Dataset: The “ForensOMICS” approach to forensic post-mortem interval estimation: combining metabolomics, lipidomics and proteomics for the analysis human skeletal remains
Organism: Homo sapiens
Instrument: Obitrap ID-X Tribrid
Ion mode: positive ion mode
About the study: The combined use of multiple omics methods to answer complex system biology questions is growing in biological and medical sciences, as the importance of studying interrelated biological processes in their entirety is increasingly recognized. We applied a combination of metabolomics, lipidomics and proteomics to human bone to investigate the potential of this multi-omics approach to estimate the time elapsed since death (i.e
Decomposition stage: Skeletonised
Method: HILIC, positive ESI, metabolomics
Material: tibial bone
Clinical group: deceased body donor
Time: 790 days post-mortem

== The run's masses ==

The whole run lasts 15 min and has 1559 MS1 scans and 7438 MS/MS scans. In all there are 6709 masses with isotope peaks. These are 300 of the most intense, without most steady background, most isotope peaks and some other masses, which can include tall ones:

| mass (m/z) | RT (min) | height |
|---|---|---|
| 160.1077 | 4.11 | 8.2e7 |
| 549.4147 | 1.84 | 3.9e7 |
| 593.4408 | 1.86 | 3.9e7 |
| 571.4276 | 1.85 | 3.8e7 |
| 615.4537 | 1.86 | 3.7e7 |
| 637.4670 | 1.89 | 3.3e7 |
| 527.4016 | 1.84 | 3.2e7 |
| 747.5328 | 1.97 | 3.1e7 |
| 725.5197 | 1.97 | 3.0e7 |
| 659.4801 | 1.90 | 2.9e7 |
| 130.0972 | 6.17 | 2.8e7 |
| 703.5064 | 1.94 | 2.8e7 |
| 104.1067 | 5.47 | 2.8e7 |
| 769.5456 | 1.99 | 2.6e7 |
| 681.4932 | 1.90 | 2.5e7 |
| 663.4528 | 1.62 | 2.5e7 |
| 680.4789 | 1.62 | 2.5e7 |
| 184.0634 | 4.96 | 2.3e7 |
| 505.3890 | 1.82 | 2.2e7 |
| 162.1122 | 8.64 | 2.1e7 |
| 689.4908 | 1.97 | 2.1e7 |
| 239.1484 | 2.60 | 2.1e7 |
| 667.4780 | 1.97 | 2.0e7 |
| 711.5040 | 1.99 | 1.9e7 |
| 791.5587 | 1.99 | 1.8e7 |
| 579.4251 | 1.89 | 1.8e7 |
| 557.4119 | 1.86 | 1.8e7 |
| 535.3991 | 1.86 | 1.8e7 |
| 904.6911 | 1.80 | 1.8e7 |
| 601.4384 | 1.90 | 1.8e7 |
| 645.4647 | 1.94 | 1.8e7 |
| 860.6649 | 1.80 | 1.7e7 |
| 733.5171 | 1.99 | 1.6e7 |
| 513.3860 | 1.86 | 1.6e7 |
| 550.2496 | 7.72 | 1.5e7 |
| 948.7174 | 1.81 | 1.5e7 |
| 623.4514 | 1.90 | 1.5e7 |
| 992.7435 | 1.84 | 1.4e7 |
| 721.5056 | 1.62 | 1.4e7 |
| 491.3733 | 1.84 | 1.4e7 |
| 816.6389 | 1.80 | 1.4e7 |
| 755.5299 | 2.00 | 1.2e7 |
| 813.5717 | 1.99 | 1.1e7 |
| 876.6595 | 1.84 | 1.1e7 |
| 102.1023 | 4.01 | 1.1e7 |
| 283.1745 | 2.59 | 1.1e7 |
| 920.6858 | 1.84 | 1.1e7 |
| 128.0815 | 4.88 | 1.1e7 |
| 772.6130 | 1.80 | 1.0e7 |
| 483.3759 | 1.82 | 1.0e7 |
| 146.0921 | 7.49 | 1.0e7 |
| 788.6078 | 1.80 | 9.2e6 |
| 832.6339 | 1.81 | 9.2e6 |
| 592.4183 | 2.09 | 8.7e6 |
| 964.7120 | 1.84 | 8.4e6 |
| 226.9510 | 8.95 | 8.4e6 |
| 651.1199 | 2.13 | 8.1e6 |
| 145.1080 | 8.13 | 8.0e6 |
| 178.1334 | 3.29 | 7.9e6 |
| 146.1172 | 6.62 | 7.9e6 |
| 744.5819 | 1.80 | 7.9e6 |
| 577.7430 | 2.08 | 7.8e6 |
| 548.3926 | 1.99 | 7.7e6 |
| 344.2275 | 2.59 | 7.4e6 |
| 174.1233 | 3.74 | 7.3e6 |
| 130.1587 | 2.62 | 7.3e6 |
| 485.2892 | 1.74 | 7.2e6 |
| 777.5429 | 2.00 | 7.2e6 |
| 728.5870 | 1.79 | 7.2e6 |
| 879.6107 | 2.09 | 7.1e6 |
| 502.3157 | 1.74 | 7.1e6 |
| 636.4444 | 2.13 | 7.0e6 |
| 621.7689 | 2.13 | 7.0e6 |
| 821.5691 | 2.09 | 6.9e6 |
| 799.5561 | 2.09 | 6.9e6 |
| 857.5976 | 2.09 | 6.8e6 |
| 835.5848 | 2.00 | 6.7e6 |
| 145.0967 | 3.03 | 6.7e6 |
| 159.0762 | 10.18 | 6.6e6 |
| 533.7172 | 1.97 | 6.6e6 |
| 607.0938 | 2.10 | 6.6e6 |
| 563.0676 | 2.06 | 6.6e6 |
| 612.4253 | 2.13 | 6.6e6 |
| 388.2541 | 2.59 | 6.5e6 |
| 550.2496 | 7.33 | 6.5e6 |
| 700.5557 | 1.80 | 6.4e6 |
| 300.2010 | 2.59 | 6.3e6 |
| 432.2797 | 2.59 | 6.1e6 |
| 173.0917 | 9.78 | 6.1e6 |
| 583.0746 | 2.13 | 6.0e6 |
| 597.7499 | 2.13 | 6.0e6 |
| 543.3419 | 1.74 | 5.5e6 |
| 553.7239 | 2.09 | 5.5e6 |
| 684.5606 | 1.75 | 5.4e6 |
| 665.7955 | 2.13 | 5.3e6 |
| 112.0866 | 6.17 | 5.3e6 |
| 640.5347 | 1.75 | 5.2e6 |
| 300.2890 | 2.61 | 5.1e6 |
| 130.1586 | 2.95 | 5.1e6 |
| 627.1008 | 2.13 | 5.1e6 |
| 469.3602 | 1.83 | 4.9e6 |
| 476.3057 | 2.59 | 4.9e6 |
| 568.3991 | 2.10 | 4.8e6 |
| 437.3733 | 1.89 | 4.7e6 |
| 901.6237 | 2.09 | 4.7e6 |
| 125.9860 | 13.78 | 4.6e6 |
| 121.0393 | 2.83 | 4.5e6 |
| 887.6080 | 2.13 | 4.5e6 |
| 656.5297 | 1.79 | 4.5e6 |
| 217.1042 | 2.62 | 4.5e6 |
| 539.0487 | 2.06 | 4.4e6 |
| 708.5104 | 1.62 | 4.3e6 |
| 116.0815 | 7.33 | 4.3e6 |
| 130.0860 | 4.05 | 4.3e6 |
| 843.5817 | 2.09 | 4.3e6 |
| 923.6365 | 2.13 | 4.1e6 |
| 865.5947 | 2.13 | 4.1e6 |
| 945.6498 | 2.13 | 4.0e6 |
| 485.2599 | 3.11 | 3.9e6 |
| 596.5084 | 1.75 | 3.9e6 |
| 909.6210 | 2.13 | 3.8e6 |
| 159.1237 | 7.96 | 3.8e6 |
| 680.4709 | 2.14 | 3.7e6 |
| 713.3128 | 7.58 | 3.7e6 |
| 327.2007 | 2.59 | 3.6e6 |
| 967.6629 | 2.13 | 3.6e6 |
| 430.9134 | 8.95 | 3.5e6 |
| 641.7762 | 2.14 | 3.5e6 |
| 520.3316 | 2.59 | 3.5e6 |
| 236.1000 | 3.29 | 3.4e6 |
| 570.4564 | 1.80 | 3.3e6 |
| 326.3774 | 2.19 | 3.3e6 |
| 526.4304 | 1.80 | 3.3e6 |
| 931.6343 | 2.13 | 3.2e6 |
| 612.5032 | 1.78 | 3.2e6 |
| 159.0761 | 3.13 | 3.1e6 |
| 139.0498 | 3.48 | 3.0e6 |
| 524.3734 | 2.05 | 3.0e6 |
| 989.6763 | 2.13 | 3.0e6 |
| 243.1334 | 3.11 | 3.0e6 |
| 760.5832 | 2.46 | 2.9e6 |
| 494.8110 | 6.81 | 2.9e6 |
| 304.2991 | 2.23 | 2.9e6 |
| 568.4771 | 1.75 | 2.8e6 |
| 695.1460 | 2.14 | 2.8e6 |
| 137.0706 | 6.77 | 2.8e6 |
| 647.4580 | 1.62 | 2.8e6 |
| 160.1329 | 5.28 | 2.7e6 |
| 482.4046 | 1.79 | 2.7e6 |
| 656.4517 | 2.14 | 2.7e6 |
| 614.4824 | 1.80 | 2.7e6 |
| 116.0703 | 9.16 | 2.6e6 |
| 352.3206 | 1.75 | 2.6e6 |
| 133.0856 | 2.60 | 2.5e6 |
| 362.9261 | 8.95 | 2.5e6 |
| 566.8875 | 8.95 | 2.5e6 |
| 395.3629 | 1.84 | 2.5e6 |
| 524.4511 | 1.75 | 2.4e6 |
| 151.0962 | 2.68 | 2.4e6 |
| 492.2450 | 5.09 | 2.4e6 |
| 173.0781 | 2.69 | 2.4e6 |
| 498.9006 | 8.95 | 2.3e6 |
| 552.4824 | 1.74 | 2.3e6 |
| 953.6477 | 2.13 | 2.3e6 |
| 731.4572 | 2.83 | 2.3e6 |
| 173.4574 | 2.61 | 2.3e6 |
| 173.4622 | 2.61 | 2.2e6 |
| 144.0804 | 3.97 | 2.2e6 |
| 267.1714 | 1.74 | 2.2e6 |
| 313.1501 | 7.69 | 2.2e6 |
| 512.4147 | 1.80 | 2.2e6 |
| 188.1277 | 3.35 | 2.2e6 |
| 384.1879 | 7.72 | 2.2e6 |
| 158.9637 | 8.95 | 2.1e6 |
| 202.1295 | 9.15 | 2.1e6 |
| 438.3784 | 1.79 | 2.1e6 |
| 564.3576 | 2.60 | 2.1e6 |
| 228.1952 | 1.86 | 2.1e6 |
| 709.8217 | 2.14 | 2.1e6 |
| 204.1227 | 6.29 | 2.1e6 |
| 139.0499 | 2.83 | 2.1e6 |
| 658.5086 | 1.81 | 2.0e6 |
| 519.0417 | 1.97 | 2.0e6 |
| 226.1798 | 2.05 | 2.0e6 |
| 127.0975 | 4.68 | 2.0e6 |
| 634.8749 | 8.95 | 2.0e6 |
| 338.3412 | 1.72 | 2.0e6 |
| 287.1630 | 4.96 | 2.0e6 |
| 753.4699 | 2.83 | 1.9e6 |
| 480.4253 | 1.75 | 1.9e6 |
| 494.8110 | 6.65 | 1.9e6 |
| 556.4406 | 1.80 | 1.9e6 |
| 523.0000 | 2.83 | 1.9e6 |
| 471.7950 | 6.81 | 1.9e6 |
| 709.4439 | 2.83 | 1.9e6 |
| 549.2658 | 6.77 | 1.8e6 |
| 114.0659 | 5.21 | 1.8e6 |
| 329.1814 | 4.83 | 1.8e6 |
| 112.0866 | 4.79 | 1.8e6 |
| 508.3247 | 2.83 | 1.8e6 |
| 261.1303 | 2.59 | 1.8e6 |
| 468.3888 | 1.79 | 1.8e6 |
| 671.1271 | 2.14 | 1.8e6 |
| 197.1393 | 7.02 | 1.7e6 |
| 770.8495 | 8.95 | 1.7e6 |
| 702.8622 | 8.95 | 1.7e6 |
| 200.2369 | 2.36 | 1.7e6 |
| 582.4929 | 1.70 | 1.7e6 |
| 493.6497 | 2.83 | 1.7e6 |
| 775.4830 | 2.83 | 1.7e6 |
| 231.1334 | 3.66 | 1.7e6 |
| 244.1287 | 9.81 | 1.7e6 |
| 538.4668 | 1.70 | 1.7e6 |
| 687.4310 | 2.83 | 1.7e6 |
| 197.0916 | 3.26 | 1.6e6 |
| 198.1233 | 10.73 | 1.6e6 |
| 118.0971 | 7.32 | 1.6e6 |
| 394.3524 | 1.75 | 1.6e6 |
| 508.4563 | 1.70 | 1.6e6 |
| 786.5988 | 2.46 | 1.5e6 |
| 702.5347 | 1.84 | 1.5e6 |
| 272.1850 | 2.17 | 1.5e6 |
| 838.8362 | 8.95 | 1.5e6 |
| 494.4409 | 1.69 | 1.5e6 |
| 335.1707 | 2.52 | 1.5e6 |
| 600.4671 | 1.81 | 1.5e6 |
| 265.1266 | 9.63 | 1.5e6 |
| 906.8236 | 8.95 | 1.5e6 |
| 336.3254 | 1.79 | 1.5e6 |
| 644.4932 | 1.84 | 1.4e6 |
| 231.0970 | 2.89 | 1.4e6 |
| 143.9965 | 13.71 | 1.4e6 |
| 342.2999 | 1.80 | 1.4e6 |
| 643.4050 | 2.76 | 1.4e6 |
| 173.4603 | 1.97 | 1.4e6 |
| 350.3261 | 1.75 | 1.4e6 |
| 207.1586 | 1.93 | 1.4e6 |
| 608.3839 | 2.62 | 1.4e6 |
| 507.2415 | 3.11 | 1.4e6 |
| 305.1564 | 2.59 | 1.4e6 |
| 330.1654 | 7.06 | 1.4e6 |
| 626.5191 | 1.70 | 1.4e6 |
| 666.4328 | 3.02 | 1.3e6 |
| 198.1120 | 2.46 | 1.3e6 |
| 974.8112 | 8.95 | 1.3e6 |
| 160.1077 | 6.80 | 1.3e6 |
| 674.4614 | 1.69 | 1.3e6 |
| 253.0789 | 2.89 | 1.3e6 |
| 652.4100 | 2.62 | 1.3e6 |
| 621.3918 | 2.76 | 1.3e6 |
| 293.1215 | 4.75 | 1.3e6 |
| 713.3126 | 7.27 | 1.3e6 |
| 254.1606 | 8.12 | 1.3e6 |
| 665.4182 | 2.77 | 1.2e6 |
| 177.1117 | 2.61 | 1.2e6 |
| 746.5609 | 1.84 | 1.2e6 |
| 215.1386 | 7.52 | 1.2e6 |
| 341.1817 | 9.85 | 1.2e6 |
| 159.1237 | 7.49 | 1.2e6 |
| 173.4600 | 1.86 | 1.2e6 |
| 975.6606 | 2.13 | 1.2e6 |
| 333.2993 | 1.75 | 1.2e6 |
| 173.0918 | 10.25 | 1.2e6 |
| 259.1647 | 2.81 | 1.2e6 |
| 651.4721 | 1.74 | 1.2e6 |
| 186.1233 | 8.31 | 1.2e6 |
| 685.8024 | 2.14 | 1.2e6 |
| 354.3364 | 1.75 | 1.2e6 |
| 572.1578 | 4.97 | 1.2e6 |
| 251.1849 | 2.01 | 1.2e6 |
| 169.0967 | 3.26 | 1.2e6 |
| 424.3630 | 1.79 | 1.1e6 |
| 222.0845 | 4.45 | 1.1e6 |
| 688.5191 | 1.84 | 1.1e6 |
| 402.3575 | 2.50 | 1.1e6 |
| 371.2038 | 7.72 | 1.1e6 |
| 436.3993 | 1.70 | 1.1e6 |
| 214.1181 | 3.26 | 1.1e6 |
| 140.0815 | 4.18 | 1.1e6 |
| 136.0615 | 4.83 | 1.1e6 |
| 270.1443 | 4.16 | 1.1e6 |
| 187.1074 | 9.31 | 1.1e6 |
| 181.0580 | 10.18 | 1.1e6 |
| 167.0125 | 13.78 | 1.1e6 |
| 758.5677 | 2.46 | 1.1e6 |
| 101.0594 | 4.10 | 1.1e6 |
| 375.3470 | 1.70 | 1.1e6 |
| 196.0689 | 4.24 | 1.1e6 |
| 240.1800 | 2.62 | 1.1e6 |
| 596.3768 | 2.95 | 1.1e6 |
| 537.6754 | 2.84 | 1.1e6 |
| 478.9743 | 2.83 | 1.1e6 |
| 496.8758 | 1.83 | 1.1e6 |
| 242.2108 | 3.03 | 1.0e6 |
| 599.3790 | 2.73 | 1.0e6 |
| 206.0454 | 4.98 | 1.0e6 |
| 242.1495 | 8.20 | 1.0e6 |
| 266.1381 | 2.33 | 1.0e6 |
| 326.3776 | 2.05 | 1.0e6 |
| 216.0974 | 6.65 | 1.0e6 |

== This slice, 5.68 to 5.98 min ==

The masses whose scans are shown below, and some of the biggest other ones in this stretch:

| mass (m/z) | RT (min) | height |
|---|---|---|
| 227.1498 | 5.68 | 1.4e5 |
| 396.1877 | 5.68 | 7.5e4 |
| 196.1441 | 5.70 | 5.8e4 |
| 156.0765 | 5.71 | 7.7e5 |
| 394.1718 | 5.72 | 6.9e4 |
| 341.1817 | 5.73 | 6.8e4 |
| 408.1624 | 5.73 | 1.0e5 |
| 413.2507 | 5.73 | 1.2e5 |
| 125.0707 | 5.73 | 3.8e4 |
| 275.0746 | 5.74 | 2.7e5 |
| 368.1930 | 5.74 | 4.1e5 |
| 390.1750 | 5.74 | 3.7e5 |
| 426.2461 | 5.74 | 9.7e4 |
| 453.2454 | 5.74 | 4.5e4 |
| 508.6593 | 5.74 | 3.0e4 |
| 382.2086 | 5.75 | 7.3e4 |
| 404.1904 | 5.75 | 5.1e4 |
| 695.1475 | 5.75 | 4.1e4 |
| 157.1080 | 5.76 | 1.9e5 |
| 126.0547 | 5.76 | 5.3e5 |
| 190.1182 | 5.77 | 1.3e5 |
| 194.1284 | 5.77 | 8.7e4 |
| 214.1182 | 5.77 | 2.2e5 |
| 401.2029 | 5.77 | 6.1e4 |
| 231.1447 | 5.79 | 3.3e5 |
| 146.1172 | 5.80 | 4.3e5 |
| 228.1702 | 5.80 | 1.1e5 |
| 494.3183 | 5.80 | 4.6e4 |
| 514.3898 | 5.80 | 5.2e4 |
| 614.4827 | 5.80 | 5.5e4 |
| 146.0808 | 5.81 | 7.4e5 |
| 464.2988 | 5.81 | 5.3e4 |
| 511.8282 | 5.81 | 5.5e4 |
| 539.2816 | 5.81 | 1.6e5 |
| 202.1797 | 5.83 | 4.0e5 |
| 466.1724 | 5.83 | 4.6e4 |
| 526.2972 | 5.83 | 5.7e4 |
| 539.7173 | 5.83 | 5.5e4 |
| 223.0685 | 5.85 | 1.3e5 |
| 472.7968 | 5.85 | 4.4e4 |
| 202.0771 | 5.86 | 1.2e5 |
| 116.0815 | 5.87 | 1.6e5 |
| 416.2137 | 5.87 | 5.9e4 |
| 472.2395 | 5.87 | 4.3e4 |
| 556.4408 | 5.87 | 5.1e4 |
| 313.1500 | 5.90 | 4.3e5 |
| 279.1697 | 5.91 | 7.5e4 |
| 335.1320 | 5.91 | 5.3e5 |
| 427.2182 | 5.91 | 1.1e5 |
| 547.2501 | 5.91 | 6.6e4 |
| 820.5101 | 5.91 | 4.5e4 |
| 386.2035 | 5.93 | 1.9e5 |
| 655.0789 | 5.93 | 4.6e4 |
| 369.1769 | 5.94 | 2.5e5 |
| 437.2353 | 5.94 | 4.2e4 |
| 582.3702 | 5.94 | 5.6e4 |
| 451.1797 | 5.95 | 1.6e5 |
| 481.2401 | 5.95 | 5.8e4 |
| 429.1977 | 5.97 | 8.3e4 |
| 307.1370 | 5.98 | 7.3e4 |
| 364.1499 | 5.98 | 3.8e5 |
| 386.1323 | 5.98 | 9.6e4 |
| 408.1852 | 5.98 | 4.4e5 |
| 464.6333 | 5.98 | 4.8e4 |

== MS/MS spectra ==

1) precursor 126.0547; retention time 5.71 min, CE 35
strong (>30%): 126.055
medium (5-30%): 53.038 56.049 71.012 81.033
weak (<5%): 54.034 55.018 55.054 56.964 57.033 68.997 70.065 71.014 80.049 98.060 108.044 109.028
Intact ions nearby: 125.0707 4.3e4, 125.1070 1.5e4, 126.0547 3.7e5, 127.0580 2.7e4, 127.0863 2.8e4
Ion formula C6H8NO2+; adduct and structure open. Confidence 1.00.
Fragment ions: 126.055: C6H8NO2+ precursor; 109.028: C6H5O2+ loss of NH3; 108.044: C6H6NO+ loss of H2O; 98.060: C5H8NO+ loss of CO; 81.033: C5H5O+ loss of CH3NO; 80.049: C5H6N+ loss of CH2O2; 71.012: C3H3O2+ loss of C3H5N; 70.065: C4H8N+ loss of C2O2; 68.997: C3HO2+ loss of C3H7N; 57.033: C3H5O+ loss of C3H3NO; 56.049: C3H6N+ loss of C3H2O2; 55.054: C4H7+ loss of C2HNO2; 55.018: C3H3O+ loss of C3H5NO; 54.034: C3H4N+ loss of C3H4O2; 53.038: C4H5+ loss of C2H3NO2

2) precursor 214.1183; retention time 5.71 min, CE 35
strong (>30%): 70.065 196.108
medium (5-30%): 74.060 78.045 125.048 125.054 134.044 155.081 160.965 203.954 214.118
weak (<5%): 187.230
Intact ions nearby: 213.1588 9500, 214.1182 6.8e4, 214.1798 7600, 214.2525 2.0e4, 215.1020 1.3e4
Ion formula C9H16N3O3+; adduct and structure open. Confidence 0.99.
Fragment ions: 214.118: C9H16N3O3+ precursor; 196.108: C9H14N3O2+ loss of H2O; 155.081: C7H11N2O2+ loss of C2H5NO; 74.060: C3H8NO+; 70.065: C4H8N+

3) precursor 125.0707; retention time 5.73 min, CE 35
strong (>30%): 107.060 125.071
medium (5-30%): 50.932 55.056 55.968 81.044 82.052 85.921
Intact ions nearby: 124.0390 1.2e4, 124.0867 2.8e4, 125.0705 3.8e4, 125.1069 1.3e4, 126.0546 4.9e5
Likely formula C6H8N2O ([M+H]+, ion C6H9N2O+). Confidence 0.92.
Candidates for C6H8N2O [M+H]+, with the chance of each: 6,7-dihydro-5H-pyrrolo[1,2-a]imidazol-6-ol, OC1Cc2nccn2C1, p=27%; 3-(1H-imidazol-5-yl)prop-1-en-1-ol, OC=CCc1cnc[nH]1, p=8%; other, p=65%
Fragment ions: 125.071: C6H9N2O+ precursor; 107.060: C6H7N2+ loss of H2O; 81.044: C4H5N2+ loss of C2H4O

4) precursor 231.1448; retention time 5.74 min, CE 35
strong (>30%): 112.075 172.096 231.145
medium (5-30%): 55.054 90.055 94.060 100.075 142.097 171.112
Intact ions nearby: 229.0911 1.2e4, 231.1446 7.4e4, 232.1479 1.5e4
Likely formula C9H18N4O3 ([M+H]+, ion C9H19N4O3+). Confidence 0.99. Class: Carboxylic acids and derivatives.
Candidates for C9H18N4O3 [M+H]+, with the chance of each: COC(=O)CNC(=O)CCCCN=C(N)N (in silico), p=9%; NC(N)=NCCCCC(=O)NCCC(=O)O (in silico), p=8%; other, p=83%
Fragment ions: 231.145: C9H19N4O3+ precursor; 172.096: C8H14NO3+ loss of CH5N3; 171.112: C8H15N2O2+ loss of CH4N2O; 142.097: C6H12N3O+ loss of C3H7NO2; 112.075: C6H10NO+; 100.075: C5H10NO+; 90.055: C3H8NO2+; 55.054: C4H7+

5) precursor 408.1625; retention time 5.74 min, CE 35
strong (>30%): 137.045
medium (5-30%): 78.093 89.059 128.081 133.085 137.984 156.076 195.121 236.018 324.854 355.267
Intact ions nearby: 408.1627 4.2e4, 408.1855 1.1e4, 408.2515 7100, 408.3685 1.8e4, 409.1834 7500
Unassigned.

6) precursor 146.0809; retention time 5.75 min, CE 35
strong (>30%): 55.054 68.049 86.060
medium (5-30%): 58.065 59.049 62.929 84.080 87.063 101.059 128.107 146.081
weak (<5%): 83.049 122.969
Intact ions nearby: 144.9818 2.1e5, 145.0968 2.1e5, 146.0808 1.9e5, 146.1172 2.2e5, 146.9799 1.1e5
Likely formula C6H11NO3 ([M+H]+, ion C6H12NO3+). Confidence 0.97.
Candidates for C6H11NO3 [M+H]+, with the chance of each: COC(=O)C1CC(O)CN1, p=43%; other, p=57%
Fragment ions: 146.081: C6H12NO3+ precursor; 101.059: C5H9O2+ loss of CH3NO; 86.060: C4H8NO+ loss of C2H4O2; 84.080: C5H10N+ loss of CH2O3; 68.049: C4H6N+ loss of C2H6O3; 59.049: C3H7O+ loss of C3H5NO2; 58.065: C3H8N+ loss of C3H4O3; 55.054: C4H7+ loss of C2H5NO3

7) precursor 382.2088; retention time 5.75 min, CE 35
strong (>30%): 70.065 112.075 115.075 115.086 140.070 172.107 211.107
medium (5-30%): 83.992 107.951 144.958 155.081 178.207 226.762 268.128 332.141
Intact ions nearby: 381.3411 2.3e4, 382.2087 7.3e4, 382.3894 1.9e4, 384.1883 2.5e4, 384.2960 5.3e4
Likely formula C17H27N5O5 ([M+H]+, ion C17H28N5O5+). Confidence 0.94. Class: Polypeptides.
Candidates for C17H27N5O5 [M+H]+, with the chance of each: CC(=O)N1CCCC1C(=O)NC(C)C(=O)NCC(=O)N1CCCC1C(N)=O (in silico), p=19%; other, p=81%
Fragment ions: 268.128: C12H18N3O4+; 211.107: C10H15N2O3+; 172.107: C7H14N3O2+; 155.081: C7H11N2O2+; 140.070: C7H10NO2+; 115.086: C5H11N2O+; 115.075: C6H11O2+; 112.075: C6H10NO+; 70.065: C4H8N+

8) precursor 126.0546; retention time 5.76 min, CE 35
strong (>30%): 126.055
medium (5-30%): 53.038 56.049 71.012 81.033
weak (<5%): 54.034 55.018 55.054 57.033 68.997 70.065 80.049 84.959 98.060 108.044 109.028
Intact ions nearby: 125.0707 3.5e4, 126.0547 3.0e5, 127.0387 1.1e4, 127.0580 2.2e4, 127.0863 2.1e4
Ion formula C6H8NO2+; adduct and structure open. Confidence 1.00.
Fragment ions: 126.055: C6H8NO2+ precursor; 109.028: C6H5O2+ loss of NH3; 108.044: C6H6NO+ loss of H2O; 98.060: C5H8NO+ loss of CO; 81.033: C5H5O+ loss of CH3NO; 80.049: C5H6N+ loss of CH2O2; 71.012: C3H3O2+ loss of C3H5N; 70.065: C4H8N+ loss of C2O2; 68.997: C3HO2+ loss of C3H7N; 57.033: C3H5O+ loss of C3H3NO; 56.049: C3H6N+ loss of C3H2O2; 55.054: C4H7+ loss of C2HNO2; 55.018: C3H3O+ loss of C3H5NO; 54.034: C3H4N+ loss of C3H4O2; 53.038: C4H5+ loss of C2H3NO2

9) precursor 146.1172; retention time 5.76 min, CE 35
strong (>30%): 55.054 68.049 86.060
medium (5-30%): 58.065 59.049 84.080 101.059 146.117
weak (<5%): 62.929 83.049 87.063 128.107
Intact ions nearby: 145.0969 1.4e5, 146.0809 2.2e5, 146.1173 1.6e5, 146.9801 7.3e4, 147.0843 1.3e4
Ion formula C7H16NO2+; adduct and structure open. Confidence 1.00.
Fragment ions: 146.117: C7H16NO2+ precursor; 101.059: C5H9O2+ loss of C2H7N; 86.060: C4H8NO+ loss of C3H8O; 84.080: C5H10N+ loss of C2H6O2; 68.049: C4H6N+; 59.049: C3H7O+ loss of C4H9NO; 58.065: C3H8N+ loss of C4H8O2; 55.054: C4H7+ loss of C3H9NO2

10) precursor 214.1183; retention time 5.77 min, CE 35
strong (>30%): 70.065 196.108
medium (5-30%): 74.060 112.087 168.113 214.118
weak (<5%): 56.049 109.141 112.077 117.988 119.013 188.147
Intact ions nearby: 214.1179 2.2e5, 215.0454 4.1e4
Ion formula C9H16N3O3+; adduct and structure open. Confidence 0.99.
Fragment ions: 214.118: C9H16N3O3+ precursor; 196.108: C9H14N3O2+ loss of H2O; 168.113: C8H14N3O+ loss of CH2O2; 112.087: C5H10N3+; 74.060: C3H8NO+; 70.065: C4H8N+

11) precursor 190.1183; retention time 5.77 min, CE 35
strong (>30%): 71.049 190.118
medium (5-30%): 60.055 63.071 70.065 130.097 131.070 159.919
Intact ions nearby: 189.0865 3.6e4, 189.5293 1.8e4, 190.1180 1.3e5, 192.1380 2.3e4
Likely formula C7H15N3O3 ([M+H]+, ion C7H16N3O3+). Confidence 0.98.
Candidates for C7H15N3O3 [M+H]+, with the chance of each: COC(=O)C(O)CCCNC(=N)N (in silico), p=15%; CC(=O)OC(CO)CCNC(=N)N (in silico), p=3%; other, p=82%
Fragment ions: 190.118: C7H16N3O3+ precursor; 131.070: C6H11O3+ loss of CH5N3; 130.097: C5H12N3O+ loss of C2H4O2; 71.049: C4H7O+; 70.065: C4H8N+

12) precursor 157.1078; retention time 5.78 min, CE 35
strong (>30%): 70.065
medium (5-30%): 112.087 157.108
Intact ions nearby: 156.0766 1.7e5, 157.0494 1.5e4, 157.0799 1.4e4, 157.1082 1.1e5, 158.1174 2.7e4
Ion formula C6H13N4O+; adduct and structure open. Confidence 1.00. Class: Carboxylic acids and derivatives.
Fragment ions: 157.108: C6H13N4O+ precursor; 112.087: C5H10N3+ loss of CH3NO; 70.065: C4H8N+ loss of C2H5N3O

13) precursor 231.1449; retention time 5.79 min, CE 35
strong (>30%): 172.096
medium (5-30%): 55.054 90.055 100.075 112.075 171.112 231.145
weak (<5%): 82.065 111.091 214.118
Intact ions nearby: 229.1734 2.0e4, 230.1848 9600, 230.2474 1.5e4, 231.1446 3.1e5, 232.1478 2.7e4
Likely formula C9H18N4O3 ([M+H]+, ion C9H19N4O3+). Confidence 0.99. Class: Carboxylic acids and derivatives.
Candidates for C9H18N4O3 [M+H]+, with the chance of each: COC(=O)CNC(=O)CCCCN=C(N)N (in silico), p=9%; NC(N)=NCCCCC(=O)NCCC(=O)O (in silico), p=8%; other, p=83%
Fragment ions: 231.145: C9H19N4O3+ precursor; 214.118: C9H16N3O3+ loss of NH3; 172.096: C8H14NO3+ loss of CH5N3; 171.112: C8H15N2O2+ loss of CH4N2O; 112.075: C6H10NO+; 111.091: C6H11N2+; 100.075: C5H10NO+; 90.055: C3H8NO2+; 55.054: C4H7+

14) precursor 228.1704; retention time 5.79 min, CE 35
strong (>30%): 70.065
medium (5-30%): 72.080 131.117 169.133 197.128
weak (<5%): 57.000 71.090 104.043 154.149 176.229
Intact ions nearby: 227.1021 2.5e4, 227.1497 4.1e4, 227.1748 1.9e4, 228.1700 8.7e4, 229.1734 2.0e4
Likely formula C11H21N3O2 ([M+H]+, ion C11H22N3O2+). Confidence 0.85. Class: Carboxylic acids and derivatives.
Candidates for C11H21N3O2 [M+H]+, with the chance of each: CNC(=O)C(NC(=O)C1CCCN1)C(C)C (in silico), p=15%; other, p=85%
Fragment ions: 197.128: C10H17N2O2+ loss of CH5N; 169.133: C9H17N2O+ loss of C2H5NO; 131.117: C6H15N2O+ loss of C5H7NO; 72.080: C4H10N+; 70.065: C4H8N+

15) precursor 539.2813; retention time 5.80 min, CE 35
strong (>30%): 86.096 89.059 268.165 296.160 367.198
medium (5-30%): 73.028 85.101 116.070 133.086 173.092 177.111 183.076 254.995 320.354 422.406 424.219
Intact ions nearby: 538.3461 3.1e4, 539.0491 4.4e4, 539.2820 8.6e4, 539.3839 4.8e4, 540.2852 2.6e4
Likely formula C24H38N6O8 ([M+H]+, ion C24H39N6O8+). Confidence 0.71. The spectrum may be mixed.
Fragment ions: 367.198: C19H29NO6+•; 296.160: C14H22N3O4+; 268.165: C13H22N3O3+; 183.076: C8H11N2O3+; 177.111: C8H17O4+; 173.092: C7H13N2O3+; 133.086: C6H13O3+; 116.070: C5H10NO2+; 89.059: C4H9O2+; 86.096: C5H12N+; 85.101: C6H13+; 73.028: C3H5O2+

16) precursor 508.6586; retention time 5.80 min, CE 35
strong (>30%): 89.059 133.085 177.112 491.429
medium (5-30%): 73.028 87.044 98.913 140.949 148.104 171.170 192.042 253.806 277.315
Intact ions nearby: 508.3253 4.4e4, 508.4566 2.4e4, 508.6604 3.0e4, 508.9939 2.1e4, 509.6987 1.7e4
Unassigned. The spectrum may be mixed.

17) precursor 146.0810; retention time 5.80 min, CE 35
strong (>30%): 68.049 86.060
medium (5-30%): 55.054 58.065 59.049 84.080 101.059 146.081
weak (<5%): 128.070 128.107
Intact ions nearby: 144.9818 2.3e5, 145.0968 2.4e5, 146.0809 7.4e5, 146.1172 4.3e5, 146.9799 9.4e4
Likely formula C6H11NO3 ([M+H]+, ion C6H12NO3+). Confidence 0.98.
Candidates for C6H11NO3 [M+H]+, with the chance of each: COC(=O)C1CC(O)CN1, p=43%; other, p=57%
Fragment ions: 146.081: C6H12NO3+ precursor; 101.059: C5H9O2+ loss of CH3NO; 86.060: C4H8NO+ loss of C2H4O2; 84.080: C5H10N+ loss of CH2O3; 68.049: C4H6N+ loss of C2H6O3; 59.049: C3H7O+ loss of C3H5NO2; 58.065: C3H8N+ loss of C3H4O3; 55.054: C4H7+ loss of C2H5NO3

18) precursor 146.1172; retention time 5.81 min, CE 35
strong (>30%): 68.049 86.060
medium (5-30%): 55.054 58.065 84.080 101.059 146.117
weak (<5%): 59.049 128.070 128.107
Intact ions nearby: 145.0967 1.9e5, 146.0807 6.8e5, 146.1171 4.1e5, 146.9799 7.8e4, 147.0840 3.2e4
Ion formula C7H16NO2+; adduct and structure open. Confidence 1.00.
Fragment ions: 146.117: C7H16NO2+ precursor; 128.107: C7H14NO+ loss of H2O; 101.059: C5H9O2+ loss of C2H7N; 86.060: C4H8NO+ loss of C3H8O; 84.080: C5H10N+ loss of C2H6O2; 68.049: C4H6N+; 59.049: C3H7O+ loss of C4H9NO; 58.065: C3H8N+ loss of C4H8O2; 55.054: C4H7+ loss of C3H9NO2

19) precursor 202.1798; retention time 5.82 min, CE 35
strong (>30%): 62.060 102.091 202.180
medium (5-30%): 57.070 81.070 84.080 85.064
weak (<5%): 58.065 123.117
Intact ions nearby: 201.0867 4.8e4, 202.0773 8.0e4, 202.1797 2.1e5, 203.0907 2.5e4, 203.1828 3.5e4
C11H23NO2, seen as [M+H]+. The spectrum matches 4-Hydroxy-1-(2-hydroxyethyl)-2,2,6,6-tetramethylpiperidine, CC1(C)CC(O)CC(C)(C)N1CCO (MSI level 2).
Fragment ions: 202.180: C11H24NO2+ precursor; 123.117: C9H15+; 102.091: C5H12NO+; 85.064: C5H9O+; 84.080: C5H10N+ tetrahydropyridinium (piperidine type); 81.070: C6H9+; 62.060: C2H8NO+; 58.065: C3H8N+; 57.070: C4H9+

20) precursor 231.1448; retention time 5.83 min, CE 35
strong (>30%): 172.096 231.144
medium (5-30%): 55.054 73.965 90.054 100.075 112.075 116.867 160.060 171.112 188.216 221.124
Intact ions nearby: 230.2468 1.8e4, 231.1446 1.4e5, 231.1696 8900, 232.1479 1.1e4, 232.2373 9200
Likely formula C9H18N4O3 ([M+H]+, ion C9H19N4O3+). Confidence 0.99. Class: Carboxylic acids and derivatives.
Candidates for C9H18N4O3 [M+H]+, with the chance of each: COC(=O)CNC(=O)CCCCN=C(N)N (in silico), p=9%; NC(N)=NCCCCC(=O)NCCC(=O)O (in silico), p=8%; other, p=83%
Fragment ions: 231.144: C9H19N4O3+ precursor; 172.096: C8H14NO3+ loss of CH5N3; 171.112: C8H15N2O2+ loss of CH4N2O; 112.075: C6H10NO+; 100.075: C5H10NO+; 90.054: C3H8NO2+; 55.054: C4H7+

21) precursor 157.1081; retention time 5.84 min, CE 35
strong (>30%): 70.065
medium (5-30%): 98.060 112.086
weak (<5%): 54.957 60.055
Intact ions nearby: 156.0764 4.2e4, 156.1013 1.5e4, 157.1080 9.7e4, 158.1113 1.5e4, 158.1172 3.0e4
Ion formula C6H13N4O+; adduct and structure open. Confidence 1.00.
Fragment ions: 112.086: C5H10N3+ loss of CH3NO; 98.060: C5H8NO+ loss of CH5N3; 70.065: C4H8N+ loss of C2H5N3O

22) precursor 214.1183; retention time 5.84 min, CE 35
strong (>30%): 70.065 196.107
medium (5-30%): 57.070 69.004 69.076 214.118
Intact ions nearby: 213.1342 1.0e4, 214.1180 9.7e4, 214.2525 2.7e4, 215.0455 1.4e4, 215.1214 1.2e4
Ion formula C9H16N3O3+; adduct and structure open. Confidence 0.96.
Fragment ions: 214.118: C9H16N3O3+ precursor; 196.107: C9H14N3O2+ loss of H2O; 70.065: C4H8N+; 57.070: C4H9+

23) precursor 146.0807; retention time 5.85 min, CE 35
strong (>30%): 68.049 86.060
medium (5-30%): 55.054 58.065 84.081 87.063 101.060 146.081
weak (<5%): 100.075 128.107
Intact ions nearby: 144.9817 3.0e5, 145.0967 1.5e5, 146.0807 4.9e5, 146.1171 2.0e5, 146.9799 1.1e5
Likely formula C6H11NO3 ([M+H]+, ion C6H12NO3+). Confidence 0.99.
Candidates for C6H11NO3 [M+H]+, with the chance of each: COC(=O)C1CC(O)CN1, p=43%; other, p=57%
Fragment ions: 146.081: C6H12NO3+ precursor; 101.060: C5H9O2+ loss of CH3NO; 86.060: C4H8NO+ loss of C2H4O2; 84.081: C5H10N+ loss of CH2O3; 68.049: C4H6N+ loss of C2H6O3; 58.065: C3H8N+ loss of C3H4O3; 55.054: C4H7+ loss of C2H5NO3

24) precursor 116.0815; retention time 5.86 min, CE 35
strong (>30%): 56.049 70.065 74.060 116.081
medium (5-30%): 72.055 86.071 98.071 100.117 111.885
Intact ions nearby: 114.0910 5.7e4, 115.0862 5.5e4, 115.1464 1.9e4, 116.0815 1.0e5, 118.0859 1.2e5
Likely formula C4H9N3O ([M+H]+, ion C4H10N3O+). Confidence 0.93.
Fragment ions: 116.081: C4H10N3O+ precursor; 98.071: C4H8N3+ loss of H2O; 86.071: C3H8N3+ loss of CH2O; 74.060: C3H8NO+ loss of CH2N2; 56.049: C3H6N+ loss of CH4N2O

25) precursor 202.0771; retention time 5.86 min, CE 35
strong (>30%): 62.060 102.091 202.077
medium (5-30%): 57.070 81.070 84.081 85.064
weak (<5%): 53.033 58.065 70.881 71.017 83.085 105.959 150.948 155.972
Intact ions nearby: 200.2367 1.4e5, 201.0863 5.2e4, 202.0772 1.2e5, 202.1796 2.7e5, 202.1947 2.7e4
No confident match or formula. The spectrum may be mixed.

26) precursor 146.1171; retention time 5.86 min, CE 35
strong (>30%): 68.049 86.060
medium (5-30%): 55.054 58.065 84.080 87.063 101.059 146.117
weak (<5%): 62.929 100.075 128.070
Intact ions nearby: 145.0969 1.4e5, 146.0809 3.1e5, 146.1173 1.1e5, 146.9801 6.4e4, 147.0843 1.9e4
Ion formula C7H16NO2+; adduct and structure open. Confidence 1.00.
Fragment ions: 146.117: C7H16NO2+ precursor; 101.059: C5H9O2+ loss of C2H7N; 86.060: C4H8NO+ loss of C3H8O; 84.080: C5H10N+ loss of C2H6O2; 68.049: C4H6N+; 58.065: C3H8N+ loss of C4H8O2; 55.054: C4H7+ loss of C3H9NO2

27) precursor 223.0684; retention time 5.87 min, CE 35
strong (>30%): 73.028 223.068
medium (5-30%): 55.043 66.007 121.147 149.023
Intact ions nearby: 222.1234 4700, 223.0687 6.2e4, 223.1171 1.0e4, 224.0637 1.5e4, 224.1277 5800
Ion formula C8H12N2NaO4+; adduct and structure open. This ion alone may not settle the call. Confidence 0.91.
Fragment ions: 223.068: C8H12N2NaO4+ precursor; 149.023: C8H5O3+; 73.028: C3H5O2+

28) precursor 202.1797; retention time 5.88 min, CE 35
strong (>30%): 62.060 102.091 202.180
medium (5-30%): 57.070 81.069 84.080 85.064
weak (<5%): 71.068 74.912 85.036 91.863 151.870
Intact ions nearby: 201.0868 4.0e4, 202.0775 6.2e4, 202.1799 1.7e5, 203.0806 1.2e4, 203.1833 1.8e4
C11H23NO2, seen as [M+H]+. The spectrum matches 4-Hydroxy-1-(2-hydroxyethyl)-2,2,6,6-tetramethylpiperidine, CC1(C)CC(O)CC(C)(C)N1CCO (MSI level 2).
Fragment ions: 202.180: C11H24NO2+ precursor; 102.091: C5H12NO+; 85.064: C5H9O+; 84.080: C5H10N+ tetrahydropyridinium (piperidine type); 81.069: C6H9+; 62.060: C2H8NO+; 57.070: C4H9+

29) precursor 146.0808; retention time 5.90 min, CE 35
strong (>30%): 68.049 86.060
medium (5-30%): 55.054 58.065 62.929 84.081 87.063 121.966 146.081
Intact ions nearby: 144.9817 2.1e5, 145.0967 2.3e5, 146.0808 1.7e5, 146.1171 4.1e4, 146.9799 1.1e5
Likely formula C6H11NO3 ([M+H]+, ion C6H12NO3+). Confidence 0.99.
Candidates for C6H11NO3 [M+H]+, with the chance of each: COC(=O)C1CC(O)CN1, p=43%; other, p=57%
Fragment ions: 146.081: C6H12NO3+ precursor; 86.060: C4H8NO+ loss of C2H4O2; 84.081: C5H10N+ loss of CH2O3; 68.049: C4H6N+ loss of C2H6O3; 58.065: C3H8N+ loss of C3H4O3; 55.054: C4H7+ loss of C2H5NO3

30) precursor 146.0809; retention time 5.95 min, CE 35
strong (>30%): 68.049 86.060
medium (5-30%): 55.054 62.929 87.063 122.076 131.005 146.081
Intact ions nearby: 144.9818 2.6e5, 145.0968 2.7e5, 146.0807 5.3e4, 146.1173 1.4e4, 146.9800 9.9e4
Likely formula C6H11NO3 ([M+H]+, ion C6H12NO3+). Confidence 0.97.
Candidates for C6H11NO3 [M+H]+, with the chance of each: COC(=O)C1CC(O)CN1, p=43%; other, p=57%
Fragment ions: 146.081: C6H12NO3+ precursor; 86.060: C4H8NO+ loss of C2H4O2; 68.049: C4H6N+ loss of C2H6O3; 55.054: C4H7+ loss of C2H5NO3

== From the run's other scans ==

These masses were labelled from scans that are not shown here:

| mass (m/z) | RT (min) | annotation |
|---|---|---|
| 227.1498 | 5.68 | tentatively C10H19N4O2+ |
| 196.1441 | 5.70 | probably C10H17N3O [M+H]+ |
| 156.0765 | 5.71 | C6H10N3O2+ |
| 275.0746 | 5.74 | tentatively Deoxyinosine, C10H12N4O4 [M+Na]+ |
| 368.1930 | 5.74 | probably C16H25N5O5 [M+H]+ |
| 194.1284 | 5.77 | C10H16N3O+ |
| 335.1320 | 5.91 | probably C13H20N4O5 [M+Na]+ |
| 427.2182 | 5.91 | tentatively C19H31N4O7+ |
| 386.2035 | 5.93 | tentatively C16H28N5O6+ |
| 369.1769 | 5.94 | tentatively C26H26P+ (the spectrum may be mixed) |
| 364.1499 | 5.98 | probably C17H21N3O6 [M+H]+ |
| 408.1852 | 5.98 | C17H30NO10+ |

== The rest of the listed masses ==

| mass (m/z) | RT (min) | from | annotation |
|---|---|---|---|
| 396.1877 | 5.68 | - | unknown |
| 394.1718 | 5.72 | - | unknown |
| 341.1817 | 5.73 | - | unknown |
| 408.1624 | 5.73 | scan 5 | unknown |
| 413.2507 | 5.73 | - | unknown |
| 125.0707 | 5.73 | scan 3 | probably C6H8N2O [M+H]+ |
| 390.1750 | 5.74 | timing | probably [M+Na]+ of the molecule that gives 368.1930 (C16H25N5O5) |
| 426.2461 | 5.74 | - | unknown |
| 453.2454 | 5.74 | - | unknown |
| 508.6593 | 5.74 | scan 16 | unknown |
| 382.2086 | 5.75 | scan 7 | probably C17H27N5O5 [M+H]+ |
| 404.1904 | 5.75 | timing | probably [M+Na]+ of the molecule that gives 382.2086 (C17H27N5O5) |
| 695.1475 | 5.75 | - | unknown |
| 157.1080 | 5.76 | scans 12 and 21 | C6H13N4O+ |
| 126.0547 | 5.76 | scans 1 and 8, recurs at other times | C6H8NO2+ (perhaps background, or a peak's tail) |
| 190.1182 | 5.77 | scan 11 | probably C7H15N3O3 [M+H]+ |
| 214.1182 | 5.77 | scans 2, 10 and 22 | C9H16N3O3+ |
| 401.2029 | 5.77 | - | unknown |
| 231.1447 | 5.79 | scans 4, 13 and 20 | probably C9H18N4O3 [M+H]+ |
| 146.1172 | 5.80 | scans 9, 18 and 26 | C7H16NO2+ |
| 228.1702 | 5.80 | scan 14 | probably C11H21N3O2 [M+H]+ |
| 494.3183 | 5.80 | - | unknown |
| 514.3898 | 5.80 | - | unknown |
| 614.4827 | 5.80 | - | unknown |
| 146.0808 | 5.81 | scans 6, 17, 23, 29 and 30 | probably C6H11NO3 [M+H]+ |
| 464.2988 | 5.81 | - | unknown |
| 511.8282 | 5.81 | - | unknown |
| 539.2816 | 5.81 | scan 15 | probably C24H38N6O8 [M+H]+ (the spectrum may be mixed) |
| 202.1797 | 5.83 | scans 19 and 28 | putatively 4-Hydroxy-1-(2-hydroxyethyl)-2,2,6,6-tetramethylpiperidine, C11H23NO2 [M+H]+, usually a lab contaminant |
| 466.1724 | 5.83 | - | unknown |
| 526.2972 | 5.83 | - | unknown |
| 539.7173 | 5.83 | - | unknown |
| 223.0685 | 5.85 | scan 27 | probably C8H12N2NaO4+ |
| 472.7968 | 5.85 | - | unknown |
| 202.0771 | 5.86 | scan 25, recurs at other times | unknown (perhaps background, or a peak's tail) |
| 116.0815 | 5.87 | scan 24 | probably C4H9N3O [M+H]+ |
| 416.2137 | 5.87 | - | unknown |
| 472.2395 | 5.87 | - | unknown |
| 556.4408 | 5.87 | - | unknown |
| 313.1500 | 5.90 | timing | probably [M+H]+ of the molecule that gives 335.1320 (C13H20N4O5) |
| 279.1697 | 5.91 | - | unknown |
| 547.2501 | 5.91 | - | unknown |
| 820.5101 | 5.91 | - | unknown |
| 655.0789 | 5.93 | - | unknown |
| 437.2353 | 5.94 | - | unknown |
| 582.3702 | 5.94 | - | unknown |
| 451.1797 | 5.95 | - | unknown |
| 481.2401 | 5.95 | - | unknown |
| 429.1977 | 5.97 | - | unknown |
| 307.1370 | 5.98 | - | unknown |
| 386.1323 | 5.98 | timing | probably [M+Na]+ of the molecule that gives 364.1499 (C17H21N3O6) |
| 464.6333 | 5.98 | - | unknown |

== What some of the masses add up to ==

- At 5.74 min, 2 masses probably come from one molecule, C16H25N5O5: 368.1930 [M+H]+ and 390.1750 [M+Na]+.
- At 5.75 min, 2 masses probably come from one molecule, C17H27N5O5: 382.2086 [M+H]+ and 404.1904 [M+Na]+.
- At 5.91 min, 2 masses probably come from one molecule, C13H20N4O5: 335.1320 [M+Na]+ and 313.1500 [M+H]+.
- At 5.98 min, 2 masses probably come from one molecule, C17H21N3O6: 364.1499 [M+H]+ and 386.1323 [M+Na]+.